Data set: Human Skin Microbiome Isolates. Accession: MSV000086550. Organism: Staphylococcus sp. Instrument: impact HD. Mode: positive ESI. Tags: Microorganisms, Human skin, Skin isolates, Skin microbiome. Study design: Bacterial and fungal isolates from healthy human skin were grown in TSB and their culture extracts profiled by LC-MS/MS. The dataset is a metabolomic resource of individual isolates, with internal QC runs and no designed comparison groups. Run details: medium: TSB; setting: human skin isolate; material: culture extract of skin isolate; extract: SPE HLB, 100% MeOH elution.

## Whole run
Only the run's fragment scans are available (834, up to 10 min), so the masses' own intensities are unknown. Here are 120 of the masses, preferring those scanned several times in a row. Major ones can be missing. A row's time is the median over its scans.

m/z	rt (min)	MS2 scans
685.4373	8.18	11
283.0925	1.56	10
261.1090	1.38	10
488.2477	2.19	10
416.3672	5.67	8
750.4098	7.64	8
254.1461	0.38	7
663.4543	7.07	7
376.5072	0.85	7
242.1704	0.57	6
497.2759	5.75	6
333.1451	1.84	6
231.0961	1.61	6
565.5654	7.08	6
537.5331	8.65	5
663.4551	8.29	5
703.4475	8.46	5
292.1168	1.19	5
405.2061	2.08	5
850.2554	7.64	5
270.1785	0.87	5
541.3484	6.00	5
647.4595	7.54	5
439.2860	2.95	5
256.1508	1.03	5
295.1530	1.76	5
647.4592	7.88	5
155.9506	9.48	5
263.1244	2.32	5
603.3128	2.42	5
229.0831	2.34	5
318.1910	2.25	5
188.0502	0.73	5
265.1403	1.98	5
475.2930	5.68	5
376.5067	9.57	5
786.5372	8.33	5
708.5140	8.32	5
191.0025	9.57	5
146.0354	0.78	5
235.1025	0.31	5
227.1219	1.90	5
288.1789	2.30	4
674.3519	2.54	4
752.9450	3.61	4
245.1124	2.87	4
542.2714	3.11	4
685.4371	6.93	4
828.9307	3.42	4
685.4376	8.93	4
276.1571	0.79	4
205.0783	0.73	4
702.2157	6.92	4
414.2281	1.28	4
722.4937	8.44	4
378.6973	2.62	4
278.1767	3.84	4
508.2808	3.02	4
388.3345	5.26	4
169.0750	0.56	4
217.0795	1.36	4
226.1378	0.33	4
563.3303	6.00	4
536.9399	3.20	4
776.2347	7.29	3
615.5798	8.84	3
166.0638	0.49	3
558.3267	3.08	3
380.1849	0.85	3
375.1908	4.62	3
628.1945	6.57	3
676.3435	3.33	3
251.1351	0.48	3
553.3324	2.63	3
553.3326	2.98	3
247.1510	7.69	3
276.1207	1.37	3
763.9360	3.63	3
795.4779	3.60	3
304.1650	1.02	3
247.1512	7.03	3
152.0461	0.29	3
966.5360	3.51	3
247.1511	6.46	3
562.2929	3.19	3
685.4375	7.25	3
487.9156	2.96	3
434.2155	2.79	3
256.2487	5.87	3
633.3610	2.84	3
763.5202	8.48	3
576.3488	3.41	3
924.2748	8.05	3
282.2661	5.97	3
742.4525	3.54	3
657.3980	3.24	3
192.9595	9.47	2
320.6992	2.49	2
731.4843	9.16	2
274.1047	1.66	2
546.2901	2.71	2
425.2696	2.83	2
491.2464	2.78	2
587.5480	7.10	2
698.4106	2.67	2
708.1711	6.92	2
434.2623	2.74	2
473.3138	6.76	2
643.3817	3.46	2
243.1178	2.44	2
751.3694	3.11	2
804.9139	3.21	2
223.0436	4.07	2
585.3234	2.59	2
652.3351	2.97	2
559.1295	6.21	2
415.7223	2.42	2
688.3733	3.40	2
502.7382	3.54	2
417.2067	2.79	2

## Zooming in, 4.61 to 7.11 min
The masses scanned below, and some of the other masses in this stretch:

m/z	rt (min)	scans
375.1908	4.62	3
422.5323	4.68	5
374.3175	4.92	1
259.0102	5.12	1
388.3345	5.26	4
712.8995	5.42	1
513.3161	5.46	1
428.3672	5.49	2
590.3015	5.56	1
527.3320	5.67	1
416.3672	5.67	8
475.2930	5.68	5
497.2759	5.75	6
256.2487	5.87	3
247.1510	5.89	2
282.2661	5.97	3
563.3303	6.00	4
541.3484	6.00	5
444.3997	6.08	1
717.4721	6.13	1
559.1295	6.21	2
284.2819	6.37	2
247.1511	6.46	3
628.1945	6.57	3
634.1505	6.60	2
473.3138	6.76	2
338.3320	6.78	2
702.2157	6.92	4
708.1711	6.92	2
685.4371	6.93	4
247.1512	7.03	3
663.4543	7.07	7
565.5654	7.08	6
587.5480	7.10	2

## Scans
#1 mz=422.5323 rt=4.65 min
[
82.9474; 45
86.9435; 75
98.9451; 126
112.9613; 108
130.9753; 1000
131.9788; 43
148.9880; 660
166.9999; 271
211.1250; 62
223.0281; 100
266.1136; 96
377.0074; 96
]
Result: Reads as inorganic or metal-containing ion.

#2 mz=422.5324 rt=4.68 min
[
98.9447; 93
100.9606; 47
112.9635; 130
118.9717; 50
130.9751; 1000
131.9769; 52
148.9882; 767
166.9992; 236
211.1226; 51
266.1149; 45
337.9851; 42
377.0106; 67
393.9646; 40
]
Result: Reads as inorganic or metal-containing ion.

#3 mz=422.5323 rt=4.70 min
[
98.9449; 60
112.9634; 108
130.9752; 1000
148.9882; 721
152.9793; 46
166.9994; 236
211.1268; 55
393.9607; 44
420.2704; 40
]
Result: Reads as inorganic or metal-containing ion.

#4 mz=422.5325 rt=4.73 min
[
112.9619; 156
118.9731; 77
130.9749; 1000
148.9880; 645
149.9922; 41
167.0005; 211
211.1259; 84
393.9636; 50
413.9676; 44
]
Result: Reads as inorganic or metal-containing ion.

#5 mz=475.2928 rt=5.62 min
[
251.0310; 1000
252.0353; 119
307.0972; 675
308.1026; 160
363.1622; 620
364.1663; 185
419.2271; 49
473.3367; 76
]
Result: Tentative composition C26H35N8O+. This ion alone may not settle the call. Much of the strong signal is not assigned to this ion.

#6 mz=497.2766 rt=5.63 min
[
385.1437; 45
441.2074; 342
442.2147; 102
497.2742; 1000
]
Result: Tentative composition C26H34N8NaO+. This scan alone may not settle the call.

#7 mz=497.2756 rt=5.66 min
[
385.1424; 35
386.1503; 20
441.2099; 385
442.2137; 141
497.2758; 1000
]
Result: Tentative composition C26H34N8NaO+. This scan alone may not settle the call.

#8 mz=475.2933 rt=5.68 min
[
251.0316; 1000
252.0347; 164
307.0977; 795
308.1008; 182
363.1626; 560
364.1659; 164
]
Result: Tentative composition C26H35N8O+. This ion alone may not settle the call. Much of the strong signal is not assigned to this ion.

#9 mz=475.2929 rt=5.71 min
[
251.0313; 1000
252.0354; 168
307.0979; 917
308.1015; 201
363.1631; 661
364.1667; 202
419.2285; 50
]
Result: Tentative composition C26H35N8O+. This ion alone may not settle the call. Much of the strong signal is not assigned to this ion.

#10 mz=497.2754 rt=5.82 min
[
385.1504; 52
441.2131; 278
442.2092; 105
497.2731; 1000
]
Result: Tentative composition C27H37N4O5+. This scan alone may not settle the call.
Peak assignments: m/z 497.2731 C27H37N4O5+ precursor; m/z 441.2131 C23H29N4O5+ (C4H8 lost); m/z 385.1504 C19H21N4O5+

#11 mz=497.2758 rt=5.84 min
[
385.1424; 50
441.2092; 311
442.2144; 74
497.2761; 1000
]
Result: Tentative composition C27H37N4O5+. This scan alone may not settle the call.

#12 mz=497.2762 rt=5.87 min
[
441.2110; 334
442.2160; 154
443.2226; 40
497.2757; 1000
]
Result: Tentative composition C27H37N4O5+. This scan alone may not settle the call.

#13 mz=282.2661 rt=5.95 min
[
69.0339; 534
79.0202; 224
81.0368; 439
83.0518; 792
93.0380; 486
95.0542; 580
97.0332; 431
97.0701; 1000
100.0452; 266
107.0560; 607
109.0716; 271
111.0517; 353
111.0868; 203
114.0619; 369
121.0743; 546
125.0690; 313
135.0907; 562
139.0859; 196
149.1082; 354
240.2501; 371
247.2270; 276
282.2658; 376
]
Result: Fragments with one fitting formula: 69.0339 C4H5O+.

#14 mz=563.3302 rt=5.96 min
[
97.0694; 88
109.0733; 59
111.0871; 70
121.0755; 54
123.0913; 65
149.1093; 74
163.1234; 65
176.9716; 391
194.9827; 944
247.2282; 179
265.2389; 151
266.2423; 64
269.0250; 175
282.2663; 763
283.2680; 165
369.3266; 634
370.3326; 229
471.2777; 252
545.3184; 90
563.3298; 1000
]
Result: Fragments with one fitting formula: 163.1234 C10H15N2+, 123.0913 C7H11N2+, 121.0755 C7H9N2+.

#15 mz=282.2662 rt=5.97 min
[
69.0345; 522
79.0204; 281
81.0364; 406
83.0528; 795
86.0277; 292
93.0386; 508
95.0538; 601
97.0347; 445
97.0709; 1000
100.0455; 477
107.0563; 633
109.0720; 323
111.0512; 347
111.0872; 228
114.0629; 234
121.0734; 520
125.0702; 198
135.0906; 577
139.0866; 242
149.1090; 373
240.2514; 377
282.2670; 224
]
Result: No confident match or formula.

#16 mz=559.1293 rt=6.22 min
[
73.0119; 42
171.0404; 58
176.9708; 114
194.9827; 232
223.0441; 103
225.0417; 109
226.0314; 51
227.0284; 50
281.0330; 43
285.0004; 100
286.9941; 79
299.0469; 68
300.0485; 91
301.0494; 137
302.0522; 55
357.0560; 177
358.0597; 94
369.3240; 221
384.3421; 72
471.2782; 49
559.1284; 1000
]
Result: Tentative composition C26H25ClN6NaO3S+. This scan alone may not settle the call.
Peak assignments: m/z 559.1284 C26H25ClN6NaO3S+ precursor; m/z 286.9941 C10H5ClN4NaO3+; m/z 226.0314 C13H8NOS+; m/z 176.9708 C7H3ClNaO2+
Possible structures for C26H25ClN6O3S [M+Na]+ (probability): N#CCCN(C1CCCC1)S(=O)(=O)c1ccc(Nc2ncc3c(n2)-c2ccc(Cl)cc2NC(=O)C3)cc1 8%; [C-]#[N+]CCN(C1CCCC1)S(=O)(=O)c1ccc(Nc2ncc3c(n2)-c2ccc(Cl)cc2NC(=O)C3)cc1 3%; something else 89%

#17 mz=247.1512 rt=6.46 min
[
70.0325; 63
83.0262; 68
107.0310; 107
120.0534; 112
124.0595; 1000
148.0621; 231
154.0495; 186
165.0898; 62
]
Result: Not annotated.

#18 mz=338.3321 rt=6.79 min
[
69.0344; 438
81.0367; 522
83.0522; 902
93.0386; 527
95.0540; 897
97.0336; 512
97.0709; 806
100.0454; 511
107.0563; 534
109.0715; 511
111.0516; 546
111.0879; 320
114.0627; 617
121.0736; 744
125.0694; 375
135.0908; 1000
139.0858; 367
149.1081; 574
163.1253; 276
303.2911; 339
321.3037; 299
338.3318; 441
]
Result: Unknown.

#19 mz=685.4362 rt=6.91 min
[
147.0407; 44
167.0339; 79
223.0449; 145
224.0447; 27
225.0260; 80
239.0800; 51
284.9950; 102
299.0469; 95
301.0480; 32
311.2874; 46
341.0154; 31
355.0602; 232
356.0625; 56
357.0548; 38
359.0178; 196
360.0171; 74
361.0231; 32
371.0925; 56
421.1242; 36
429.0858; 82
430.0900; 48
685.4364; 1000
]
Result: The ion is C42H63NaO4P+. This ion alone may not settle the call.

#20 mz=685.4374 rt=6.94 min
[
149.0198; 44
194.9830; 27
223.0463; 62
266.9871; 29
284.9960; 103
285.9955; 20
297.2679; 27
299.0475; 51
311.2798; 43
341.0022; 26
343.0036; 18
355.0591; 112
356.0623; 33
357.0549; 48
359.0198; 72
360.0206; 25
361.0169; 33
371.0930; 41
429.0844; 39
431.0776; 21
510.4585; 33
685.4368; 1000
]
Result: The ion is C42H63NaO4P+. This ion alone may not settle the call.

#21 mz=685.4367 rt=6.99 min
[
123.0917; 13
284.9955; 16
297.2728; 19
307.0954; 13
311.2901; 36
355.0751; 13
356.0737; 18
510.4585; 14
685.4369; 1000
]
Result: The ion is C42H63NaO4P+. This ion alone may not settle the call.

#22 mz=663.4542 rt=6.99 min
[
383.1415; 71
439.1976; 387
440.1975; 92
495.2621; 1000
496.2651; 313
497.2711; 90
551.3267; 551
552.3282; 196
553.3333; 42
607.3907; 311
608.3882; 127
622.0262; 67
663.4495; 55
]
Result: The ion is C42H64O4P+. This scan alone may not settle the call.

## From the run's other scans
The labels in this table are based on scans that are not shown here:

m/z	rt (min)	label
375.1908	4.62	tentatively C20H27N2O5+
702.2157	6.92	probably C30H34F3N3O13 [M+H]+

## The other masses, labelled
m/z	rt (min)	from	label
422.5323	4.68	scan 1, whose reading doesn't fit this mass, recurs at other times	unlabelled (perhaps background, or a peak's tail)
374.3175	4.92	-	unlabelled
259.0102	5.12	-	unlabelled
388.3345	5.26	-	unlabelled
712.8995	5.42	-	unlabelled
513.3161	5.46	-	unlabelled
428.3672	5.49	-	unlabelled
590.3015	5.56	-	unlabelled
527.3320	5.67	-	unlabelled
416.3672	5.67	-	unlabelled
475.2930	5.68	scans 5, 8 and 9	tentatively C26H35N8O+ (the spectrum may be mixed)
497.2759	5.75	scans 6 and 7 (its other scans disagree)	tentatively C26H34N8NaO+
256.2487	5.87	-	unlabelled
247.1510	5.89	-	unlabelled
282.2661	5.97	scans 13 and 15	unlabelled
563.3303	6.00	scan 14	unlabelled
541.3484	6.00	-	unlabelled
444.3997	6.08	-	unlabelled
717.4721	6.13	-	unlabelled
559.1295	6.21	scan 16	tentatively C26H25ClN6NaO3S+
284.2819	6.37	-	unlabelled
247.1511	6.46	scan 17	unlabelled
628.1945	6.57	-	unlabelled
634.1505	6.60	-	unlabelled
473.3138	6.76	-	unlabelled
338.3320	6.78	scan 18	unlabelled
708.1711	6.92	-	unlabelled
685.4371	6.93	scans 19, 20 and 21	probably C42H63NaO4P+
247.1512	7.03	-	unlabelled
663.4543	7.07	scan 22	probably C42H64O4P+
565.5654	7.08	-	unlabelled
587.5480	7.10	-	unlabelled